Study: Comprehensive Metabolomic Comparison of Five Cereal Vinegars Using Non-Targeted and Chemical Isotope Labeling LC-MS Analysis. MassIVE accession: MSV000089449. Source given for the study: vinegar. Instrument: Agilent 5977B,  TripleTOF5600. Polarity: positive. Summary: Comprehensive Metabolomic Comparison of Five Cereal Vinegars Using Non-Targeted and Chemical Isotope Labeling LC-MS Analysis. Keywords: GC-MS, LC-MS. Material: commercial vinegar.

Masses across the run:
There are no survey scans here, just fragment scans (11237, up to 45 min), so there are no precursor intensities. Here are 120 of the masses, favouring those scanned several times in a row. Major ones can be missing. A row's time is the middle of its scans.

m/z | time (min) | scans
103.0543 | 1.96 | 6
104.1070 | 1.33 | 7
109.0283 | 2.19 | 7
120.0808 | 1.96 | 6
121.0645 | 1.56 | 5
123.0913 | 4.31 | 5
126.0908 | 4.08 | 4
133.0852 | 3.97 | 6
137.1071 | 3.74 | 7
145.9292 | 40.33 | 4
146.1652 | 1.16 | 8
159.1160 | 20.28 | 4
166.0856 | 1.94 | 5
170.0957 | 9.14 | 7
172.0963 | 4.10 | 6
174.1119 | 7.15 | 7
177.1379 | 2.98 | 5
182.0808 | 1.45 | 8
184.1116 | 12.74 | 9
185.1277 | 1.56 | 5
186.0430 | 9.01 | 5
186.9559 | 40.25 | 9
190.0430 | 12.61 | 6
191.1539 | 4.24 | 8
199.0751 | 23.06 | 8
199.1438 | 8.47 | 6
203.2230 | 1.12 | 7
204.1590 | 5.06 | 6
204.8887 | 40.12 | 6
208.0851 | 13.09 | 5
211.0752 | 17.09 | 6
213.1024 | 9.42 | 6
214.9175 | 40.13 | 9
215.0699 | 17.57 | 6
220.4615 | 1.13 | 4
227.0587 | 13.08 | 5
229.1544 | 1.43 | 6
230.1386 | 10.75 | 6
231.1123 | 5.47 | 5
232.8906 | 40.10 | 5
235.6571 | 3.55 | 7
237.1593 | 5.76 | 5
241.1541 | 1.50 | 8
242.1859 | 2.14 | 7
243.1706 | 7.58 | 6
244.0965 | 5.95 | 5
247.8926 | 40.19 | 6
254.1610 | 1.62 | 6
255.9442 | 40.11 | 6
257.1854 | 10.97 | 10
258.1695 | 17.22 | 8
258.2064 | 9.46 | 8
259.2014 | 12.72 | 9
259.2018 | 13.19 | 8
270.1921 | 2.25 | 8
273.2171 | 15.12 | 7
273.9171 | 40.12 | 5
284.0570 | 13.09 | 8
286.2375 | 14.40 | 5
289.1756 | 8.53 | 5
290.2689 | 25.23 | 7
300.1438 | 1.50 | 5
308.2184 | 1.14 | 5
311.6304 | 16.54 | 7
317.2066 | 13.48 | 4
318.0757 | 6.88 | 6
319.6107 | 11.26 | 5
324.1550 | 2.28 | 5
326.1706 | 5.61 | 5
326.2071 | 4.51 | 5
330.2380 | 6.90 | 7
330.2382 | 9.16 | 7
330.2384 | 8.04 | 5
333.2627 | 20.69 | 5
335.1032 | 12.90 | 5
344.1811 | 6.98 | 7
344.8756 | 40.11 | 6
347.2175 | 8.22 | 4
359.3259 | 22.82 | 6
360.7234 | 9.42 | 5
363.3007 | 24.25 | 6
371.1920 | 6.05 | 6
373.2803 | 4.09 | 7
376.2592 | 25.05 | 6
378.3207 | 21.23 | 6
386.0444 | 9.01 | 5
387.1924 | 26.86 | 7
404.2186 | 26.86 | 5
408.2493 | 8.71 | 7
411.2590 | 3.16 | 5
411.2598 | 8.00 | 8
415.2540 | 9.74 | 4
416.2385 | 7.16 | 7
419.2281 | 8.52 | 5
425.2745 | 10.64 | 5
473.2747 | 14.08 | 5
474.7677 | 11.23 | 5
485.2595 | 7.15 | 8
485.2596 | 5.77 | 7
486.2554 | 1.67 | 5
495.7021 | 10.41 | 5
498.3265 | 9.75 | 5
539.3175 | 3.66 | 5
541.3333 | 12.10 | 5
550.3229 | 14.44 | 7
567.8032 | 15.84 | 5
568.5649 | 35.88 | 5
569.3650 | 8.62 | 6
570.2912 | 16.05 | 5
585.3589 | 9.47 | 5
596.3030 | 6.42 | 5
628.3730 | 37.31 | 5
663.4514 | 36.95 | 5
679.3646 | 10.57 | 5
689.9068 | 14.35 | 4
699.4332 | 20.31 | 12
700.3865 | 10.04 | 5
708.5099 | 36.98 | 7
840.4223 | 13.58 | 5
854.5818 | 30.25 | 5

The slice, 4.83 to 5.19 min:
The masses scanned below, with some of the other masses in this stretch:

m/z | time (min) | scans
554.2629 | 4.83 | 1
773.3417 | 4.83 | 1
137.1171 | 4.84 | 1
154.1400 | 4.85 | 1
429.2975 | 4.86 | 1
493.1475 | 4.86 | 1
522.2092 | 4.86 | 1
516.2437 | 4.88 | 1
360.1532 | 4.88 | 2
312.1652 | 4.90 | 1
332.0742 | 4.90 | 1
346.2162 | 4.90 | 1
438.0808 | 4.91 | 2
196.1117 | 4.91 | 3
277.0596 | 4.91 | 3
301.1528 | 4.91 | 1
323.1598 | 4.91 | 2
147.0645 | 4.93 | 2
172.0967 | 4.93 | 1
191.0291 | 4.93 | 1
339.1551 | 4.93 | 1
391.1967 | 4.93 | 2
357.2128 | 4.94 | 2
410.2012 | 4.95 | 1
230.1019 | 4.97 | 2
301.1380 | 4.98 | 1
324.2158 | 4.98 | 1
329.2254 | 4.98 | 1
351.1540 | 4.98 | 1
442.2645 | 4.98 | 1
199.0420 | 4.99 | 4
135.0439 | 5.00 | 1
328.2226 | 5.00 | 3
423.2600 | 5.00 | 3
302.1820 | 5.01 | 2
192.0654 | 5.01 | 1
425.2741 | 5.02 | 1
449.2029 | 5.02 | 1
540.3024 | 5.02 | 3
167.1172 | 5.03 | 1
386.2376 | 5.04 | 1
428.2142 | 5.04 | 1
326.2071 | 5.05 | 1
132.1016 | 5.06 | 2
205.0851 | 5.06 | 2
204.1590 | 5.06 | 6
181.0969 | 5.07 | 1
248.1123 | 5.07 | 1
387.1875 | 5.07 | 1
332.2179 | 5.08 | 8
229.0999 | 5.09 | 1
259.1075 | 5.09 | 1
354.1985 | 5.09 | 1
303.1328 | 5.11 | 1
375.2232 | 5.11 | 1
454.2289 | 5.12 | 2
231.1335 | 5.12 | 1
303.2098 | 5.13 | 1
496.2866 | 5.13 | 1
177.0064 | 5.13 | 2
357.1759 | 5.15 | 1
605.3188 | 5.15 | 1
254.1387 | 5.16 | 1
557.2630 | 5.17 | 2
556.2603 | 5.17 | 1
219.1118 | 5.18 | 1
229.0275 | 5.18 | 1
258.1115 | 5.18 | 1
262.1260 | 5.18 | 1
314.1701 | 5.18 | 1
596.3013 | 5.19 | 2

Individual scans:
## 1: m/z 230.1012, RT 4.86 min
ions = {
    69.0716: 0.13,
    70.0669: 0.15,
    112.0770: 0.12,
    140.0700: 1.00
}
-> Best ion formula, uncertain: C10H16NO5+. This scan alone may not settle the call.

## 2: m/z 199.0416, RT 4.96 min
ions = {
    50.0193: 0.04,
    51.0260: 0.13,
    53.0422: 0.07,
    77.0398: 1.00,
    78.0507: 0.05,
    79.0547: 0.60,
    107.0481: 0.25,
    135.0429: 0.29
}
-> Best ion formula, uncertain: C9H11O3S+. This spectrum alone may not be enough to confirm it.
Ranked candidates for C9H10O3S [M+H]+:
2-(methylsulfinylmethyl)benzoic acid, CS(=O)Cc1ccccc1C(=O)O: 0.11
not listed: 0.89

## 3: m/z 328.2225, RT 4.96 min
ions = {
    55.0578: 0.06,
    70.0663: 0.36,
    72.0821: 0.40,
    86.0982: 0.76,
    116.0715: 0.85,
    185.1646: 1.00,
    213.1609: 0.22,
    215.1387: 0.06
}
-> Likely formula C16H29N3O4 ([M+H]+, ion C16H30N3O4+). Likely class: Carboxylic acids and derivatives.
Ranked candidates for C16H29N3O4 [M+H]+:
Ile-Val-Pro, CCC(C)C(N)C(=O)NC(C(=O)N1CCCC1C(=O)O)C(C)C: 0.10
Val-Ile-Pro, CCC(C)C(NC(=O)C(N)C(C)C)C(=O)N1CCCC1C(=O)O: 0.08
Leu-Val-Pro, CC(C)CC(N)C(=O)NC(C(=O)N1CCCC1C(=O)O)C(C)C: 0.06
Val-Leu-Pro, CC(C)CC(NC(=O)C(N)C(C)C)C(=O)N1CCCC1C(=O)O: 0.04
not listed: 0.72

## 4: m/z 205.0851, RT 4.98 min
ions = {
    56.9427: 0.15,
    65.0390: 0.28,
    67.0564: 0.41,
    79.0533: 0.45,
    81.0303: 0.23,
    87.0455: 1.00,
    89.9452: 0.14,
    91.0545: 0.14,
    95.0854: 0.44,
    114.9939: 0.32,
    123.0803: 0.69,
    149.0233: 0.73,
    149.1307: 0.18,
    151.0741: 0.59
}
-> Likely formula C12H12O3 ([M+H]+, ion C12H13O3+).

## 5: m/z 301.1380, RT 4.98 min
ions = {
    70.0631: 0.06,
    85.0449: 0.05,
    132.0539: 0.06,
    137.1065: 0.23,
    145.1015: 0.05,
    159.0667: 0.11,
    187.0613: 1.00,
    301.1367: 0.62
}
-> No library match. Ranked ion formulas (unconfirmed): C13H21N2O6+, score 0.29. By mass alone: 145.1015 C11H13+.

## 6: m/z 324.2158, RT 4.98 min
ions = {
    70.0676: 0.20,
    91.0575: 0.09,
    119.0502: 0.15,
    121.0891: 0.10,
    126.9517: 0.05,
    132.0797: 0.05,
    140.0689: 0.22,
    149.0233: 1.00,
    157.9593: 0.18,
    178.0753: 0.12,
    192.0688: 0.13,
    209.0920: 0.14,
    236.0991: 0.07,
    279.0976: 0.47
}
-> Best ion formula, uncertain: C18H30NO4+.

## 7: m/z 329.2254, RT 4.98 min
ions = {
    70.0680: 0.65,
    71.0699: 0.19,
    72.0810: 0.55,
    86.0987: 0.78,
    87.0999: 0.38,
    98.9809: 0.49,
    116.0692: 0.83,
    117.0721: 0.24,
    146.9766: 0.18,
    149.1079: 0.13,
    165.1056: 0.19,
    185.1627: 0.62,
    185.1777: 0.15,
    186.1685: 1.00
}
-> Best ion formula, uncertain: C16H30N3O4+. What was isolated is the M+1 isotope of that ion.

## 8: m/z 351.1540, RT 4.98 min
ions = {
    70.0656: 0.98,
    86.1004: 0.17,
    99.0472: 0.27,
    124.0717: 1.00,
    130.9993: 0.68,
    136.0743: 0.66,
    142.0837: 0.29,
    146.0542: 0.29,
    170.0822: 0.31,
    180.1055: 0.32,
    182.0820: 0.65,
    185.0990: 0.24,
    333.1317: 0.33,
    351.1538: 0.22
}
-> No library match. No confident formula. By mass alone: 170.0822 C8H12NO3+, 70.0656 C4H8N+.

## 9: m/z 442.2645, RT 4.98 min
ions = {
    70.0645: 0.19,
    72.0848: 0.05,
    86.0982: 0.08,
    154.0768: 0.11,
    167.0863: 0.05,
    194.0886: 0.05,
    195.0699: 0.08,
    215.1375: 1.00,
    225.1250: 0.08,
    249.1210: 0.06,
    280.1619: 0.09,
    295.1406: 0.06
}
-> Likely formula C20H35N5O6 ([M+H]+, ion C20H36N5O6+). Likely class: Polypeptides.
Ranked candidates for C20H35N5O6 [M+H]+:
CCC(C)C(N)C(=O)NC(CC(N)=O)C(=O)N1CCCC1C(=O)NC(C(=O)O)C(C)C (in silico): 0.06
CCC(C)C(NC(=O)CNC(=O)CN)C(=O)N1CCCC1C(=O)NC(C(=O)O)C(C)C (in silico): 0.04
not listed: 0.90

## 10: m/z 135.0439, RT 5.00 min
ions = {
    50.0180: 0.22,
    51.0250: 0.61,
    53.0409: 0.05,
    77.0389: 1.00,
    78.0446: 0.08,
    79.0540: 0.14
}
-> The ion is C8H7O2+. This scan alone may not settle the call.

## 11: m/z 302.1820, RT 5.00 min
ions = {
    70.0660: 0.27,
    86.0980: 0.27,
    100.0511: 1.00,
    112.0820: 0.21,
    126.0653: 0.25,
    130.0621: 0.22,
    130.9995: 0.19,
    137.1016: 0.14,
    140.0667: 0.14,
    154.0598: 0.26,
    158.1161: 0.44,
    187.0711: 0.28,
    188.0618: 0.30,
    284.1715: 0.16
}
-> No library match. No confident formula. Mass differences fit H2O to 284.1715. By mass alone: 70.0660 C4H8N+.

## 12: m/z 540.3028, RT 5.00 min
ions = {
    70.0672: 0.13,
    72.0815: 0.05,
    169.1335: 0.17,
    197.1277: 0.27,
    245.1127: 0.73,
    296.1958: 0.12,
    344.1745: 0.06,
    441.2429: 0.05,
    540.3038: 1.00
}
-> Likely formula C25H41N5O8 ([M+H]+, ion C25H42N5O8+).
Ranked candidates for C25H41N5O8 [M+H]+:
CC(C)C(N)C(=O)N1CCCC1C(=O)NC(C(=O)N1CCCC1C(=O)NC(CCC(=O)O)C(=O)O)C(C)C (in silico): 0.17
not listed: 0.83

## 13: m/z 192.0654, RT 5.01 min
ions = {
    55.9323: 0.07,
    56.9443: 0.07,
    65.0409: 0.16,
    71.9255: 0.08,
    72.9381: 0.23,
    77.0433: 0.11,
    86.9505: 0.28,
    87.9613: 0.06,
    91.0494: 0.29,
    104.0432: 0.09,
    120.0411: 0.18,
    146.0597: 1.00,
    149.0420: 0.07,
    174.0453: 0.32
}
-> Likely formula C10H9NO3 ([M+H]+, ion C10H10NO3+). Some main peaks are unassigned, so the spectrum may be mixed.

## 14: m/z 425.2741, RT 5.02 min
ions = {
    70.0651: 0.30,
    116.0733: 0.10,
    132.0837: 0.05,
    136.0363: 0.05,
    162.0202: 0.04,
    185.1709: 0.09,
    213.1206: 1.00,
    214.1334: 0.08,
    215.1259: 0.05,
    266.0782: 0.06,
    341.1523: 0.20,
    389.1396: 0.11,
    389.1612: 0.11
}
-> The ion is C21H37N4O5+.
Ranked candidates for C21H36N4O5 [M+H]+:
CC(C)CC(N)C(=O)NC(C(=O)N1CCCC1C(=O)N1CCCC1C(=O)O)C(C)C: 0.23
CCC(C)C(NC(=O)C(N)C(C)C)C(=O)N1CCCC1C(=O)N1CCCC1C(=O)O (in silico): 0.06
CC(C)CC(NC(=O)C(N)C(C)C)C(=O)N1CCCC1C(=O)N1CCCC1C(=O)O (in silico): 0.06
CCC(C)C(N)C(=O)NC(C(=O)N1CCCC1C(=O)N1CCCC1C(=O)O)C(C)C (in silico): 0.04
not listed: 0.61

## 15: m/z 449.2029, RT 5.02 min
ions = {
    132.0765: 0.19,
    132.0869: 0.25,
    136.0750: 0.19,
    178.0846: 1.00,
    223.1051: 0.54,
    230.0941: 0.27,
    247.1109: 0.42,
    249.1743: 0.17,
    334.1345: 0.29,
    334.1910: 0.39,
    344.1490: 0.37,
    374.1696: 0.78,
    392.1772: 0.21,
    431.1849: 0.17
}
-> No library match. Ranked ion formulas (unconfirmed): C21H29N4O7+, score 0.11.

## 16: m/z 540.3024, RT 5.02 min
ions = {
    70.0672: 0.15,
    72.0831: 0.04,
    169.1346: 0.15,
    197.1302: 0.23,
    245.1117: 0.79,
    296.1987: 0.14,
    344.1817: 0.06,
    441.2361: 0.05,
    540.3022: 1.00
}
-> Likely formula C25H41N5O8 ([M+H]+, ion C25H42N5O8+).
Ranked candidates for C25H41N5O8 [M+H]+:
CC(C)C(N)C(=O)N1CCCC1C(=O)NC(C(=O)N1CCCC1C(=O)NC(CCC(=O)O)C(=O)O)C(C)C (in silico): 0.17
not listed: 0.83

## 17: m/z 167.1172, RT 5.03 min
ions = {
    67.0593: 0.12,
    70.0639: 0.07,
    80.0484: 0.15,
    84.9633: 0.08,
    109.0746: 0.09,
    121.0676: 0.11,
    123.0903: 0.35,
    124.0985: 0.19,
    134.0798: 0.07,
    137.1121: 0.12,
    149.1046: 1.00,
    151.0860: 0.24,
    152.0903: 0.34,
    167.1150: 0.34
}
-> Best ion formula, uncertain: C9H15N2O+. This spectrum alone may not be enough to confirm it.

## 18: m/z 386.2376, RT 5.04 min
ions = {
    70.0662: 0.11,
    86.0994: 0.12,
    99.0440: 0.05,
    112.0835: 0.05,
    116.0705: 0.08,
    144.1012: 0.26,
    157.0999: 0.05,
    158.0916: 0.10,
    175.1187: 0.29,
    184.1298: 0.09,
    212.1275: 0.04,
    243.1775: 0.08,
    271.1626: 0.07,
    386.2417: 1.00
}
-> Best ion formula, uncertain: C17H32N5O5+. This ion alone may not settle the call.

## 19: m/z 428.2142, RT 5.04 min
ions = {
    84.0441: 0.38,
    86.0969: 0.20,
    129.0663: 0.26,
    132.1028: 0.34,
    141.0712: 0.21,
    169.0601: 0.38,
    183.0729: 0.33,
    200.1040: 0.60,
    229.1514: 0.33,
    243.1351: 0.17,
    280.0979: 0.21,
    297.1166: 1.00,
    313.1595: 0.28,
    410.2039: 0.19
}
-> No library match. No confident formula. Mass differences fit H2O to 410.2039. By mass alone: 141.0712 C11H9+, 132.1028 C6H14NO2+, 86.0969 C5H12N+, 84.0441 C4H6NO+.

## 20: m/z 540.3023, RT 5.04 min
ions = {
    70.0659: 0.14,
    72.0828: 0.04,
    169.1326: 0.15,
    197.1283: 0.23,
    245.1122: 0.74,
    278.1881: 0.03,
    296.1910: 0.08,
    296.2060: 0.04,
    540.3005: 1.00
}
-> Likely formula C25H41N5O8 ([M+H]+, ion C25H42N5O8+).
Ranked candidates for C25H41N5O8 [M+H]+:
CC(C)C(N)C(=O)N1CCCC1C(=O)NC(C(=O)N1CCCC1C(=O)NC(CCC(=O)O)C(=O)O)C(C)C (in silico): 0.17
not listed: 0.83

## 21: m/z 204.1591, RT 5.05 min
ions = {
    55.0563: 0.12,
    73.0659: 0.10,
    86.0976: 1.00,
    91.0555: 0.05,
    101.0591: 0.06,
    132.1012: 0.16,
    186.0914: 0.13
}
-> Likely formula C10H21NO3 ([M+H]+, ion C10H22NO3+). Likely class: Carboxylic acids and derivatives.
Ranked candidates for C10H21NO3 [M+H]+:
CC(C)CC(NC(C)(C)CO)C(=O)O (in silico): 0.14
2-(3-hydroxybutan-2-ylamino)-4-methylpentanoic acid, CC(C)CC(NC(C)C(C)O)C(=O)O: 0.03
not listed: 0.83

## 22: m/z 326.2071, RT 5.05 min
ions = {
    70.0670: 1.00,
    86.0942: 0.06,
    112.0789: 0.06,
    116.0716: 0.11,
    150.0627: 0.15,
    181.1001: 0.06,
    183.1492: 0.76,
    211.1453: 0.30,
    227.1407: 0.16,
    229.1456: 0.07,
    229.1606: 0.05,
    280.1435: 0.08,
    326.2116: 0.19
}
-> Likely formula C16H27N3O4 ([M+H]+, ion C16H28N3O4+). Likely class: Carboxylic acids and derivatives.
Ranked candidates for C16H27N3O4 [M+H]+:
Pro-Leu-Pro, CC(C)CC(NC(=O)C1CCCN1)C(=O)N1CCCC1C(=O)O: 0.21
Pro-Ile-Pro, CCC(C)C(NC(=O)C1CCCN1)C(=O)N1CCCC1C(=O)O: 0.18
not listed: 0.61

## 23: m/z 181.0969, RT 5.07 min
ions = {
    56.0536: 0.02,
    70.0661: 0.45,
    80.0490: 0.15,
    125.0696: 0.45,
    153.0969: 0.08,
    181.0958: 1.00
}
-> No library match. No confident formula. By mass alone: 80.0490 C5H6N+, 70.0661 C4H8N+.

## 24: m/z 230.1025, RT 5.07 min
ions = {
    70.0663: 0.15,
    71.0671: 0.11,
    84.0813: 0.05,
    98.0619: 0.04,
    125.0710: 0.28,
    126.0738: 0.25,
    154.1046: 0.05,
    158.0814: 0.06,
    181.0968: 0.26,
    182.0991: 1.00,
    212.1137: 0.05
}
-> The ion is C10H17N2O2S+. What was isolated is the M+1 isotope of that ion.

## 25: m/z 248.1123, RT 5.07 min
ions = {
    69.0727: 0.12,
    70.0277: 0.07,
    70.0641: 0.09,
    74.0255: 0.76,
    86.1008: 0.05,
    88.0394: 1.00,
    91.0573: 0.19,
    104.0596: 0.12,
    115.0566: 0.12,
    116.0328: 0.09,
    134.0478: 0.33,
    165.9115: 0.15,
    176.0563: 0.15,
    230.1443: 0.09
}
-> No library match. No confident formula. By mass alone: 88.0394 C3H6NO2+, 70.0641 C4H8N+.

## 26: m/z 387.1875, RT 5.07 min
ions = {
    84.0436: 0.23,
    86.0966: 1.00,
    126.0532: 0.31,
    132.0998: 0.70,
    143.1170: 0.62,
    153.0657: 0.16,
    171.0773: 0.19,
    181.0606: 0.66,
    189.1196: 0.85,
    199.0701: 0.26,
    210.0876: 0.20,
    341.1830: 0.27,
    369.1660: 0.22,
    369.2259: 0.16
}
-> Likely formula C16H26N4O7 ([M+H]+, ion C16H27N4O7+). This scan alone may not settle the call.

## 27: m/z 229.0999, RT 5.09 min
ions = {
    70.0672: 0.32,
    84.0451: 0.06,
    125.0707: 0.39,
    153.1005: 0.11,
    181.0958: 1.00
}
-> Best ion formula, uncertain: C10H17N2O2S+. This spectrum alone may not be enough to confirm it.

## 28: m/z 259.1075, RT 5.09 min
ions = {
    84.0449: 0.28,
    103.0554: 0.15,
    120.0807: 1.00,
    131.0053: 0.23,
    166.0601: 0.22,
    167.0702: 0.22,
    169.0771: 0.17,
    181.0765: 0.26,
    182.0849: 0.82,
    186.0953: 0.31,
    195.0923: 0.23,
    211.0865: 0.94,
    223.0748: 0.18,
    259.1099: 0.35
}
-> Best ion formula, uncertain: C14H15N2O3+.
Ranked candidates for C14H14N2O3 [M+H]+:
Pyridindolol, OCc1cc2c([nH]c3ccccc32)c(C(O)CO)n1: 0.20
not listed: 0.80

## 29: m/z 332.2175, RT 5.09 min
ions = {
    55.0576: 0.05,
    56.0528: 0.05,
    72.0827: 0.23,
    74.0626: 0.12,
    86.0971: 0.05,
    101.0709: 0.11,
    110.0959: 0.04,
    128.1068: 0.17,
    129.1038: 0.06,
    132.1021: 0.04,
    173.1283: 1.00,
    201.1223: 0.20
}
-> Likely formula C15H29N3O5 ([M+H]+, ion C15H30N3O5+). This scan alone may not settle the call.
Ranked candidates for C15H29N3O5 [M+H]+:
Thr-Val-Leu, CC(C)CC(NC(=O)C(NC(=O)C(N)C(C)O)C(C)C)C(=O)O: 0.19
Thr-Val-Ile, CCC(C)C(NC(=O)C(NC(=O)C(N)C(C)O)C(C)C)C(=O)O: 0.08
not listed: 0.73

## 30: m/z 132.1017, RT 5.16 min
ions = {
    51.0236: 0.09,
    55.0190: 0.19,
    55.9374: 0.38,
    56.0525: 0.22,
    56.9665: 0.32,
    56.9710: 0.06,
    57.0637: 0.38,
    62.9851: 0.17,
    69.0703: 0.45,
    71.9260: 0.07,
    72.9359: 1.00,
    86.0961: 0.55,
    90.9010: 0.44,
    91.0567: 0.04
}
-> The ion is C6H14NO2+. Some main peaks are unassigned, so the spectrum may be mixed.

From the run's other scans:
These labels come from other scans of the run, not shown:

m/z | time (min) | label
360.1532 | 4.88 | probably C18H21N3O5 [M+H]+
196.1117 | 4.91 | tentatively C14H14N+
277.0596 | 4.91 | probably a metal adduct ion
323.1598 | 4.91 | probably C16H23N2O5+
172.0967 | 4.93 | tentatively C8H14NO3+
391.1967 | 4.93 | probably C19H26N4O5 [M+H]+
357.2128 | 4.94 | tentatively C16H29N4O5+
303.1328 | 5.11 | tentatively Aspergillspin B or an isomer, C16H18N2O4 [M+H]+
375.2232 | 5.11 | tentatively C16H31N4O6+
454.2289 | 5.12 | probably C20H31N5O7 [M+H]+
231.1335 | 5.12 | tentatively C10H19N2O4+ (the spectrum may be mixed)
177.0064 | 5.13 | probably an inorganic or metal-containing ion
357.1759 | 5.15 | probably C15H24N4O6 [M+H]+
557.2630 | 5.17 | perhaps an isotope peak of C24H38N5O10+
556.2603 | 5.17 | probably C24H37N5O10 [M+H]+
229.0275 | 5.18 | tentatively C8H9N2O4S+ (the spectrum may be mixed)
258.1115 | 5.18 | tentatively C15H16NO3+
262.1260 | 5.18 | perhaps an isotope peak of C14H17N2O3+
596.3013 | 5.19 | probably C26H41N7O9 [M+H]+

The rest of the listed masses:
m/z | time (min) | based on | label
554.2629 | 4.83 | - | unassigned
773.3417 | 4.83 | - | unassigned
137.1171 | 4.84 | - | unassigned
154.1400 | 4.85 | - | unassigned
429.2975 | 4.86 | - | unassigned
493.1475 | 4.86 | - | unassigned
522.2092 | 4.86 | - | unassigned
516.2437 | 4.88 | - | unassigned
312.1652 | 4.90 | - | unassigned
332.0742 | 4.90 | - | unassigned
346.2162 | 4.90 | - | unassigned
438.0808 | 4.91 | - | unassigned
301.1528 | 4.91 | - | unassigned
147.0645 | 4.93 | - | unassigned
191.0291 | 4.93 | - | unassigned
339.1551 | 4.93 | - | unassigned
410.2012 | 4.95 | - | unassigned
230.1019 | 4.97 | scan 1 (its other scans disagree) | tentatively C10H16NO5+
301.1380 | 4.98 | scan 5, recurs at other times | unassigned (perhaps background, or a peak's tail)
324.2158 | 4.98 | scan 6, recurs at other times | tentatively C18H30NO4+ (perhaps background, or a peak's tail)
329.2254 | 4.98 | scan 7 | perhaps an isotope peak of C16H30N3O4+
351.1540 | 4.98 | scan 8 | unassigned
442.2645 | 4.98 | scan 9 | probably C20H35N5O6 [M+H]+
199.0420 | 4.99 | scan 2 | tentatively C9H11O3S+
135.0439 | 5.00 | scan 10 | probably C8H7O2+
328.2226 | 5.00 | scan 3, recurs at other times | probably C16H29N3O4 [M+H]+ (perhaps background, or a peak's tail)
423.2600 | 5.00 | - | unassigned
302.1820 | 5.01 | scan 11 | unassigned
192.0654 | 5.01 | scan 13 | probably C10H9NO3 [M+H]+ (the spectrum may be mixed)
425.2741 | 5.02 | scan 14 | C21H37N4O5+
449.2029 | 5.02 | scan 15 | unassigned
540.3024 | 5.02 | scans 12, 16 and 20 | probably C25H41N5O8 [M+H]+
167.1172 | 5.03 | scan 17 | tentatively C9H15N2O+
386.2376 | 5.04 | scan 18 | tentatively C17H32N5O5+
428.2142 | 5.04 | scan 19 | unassigned
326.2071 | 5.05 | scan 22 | probably C16H27N3O4 [M+H]+
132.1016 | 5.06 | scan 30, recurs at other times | probably C6H14NO2+ (the spectrum may be mixed) (perhaps background, or a peak's tail)
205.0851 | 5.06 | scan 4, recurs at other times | probably C12H12O3 [M+H]+ (perhaps background, or a peak's tail)
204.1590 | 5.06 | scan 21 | probably C10H21NO3 [M+H]+
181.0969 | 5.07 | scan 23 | unassigned
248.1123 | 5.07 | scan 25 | unassigned
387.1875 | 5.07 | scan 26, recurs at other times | probably C16H26N4O7 [M+H]+ (perhaps background, or a peak's tail)
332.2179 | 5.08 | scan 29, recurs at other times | probably C15H29N3O5 [M+H]+ (perhaps background, or a peak's tail)
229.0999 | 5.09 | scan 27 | tentatively C10H17N2O2S+
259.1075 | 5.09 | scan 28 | tentatively C14H15N2O3+
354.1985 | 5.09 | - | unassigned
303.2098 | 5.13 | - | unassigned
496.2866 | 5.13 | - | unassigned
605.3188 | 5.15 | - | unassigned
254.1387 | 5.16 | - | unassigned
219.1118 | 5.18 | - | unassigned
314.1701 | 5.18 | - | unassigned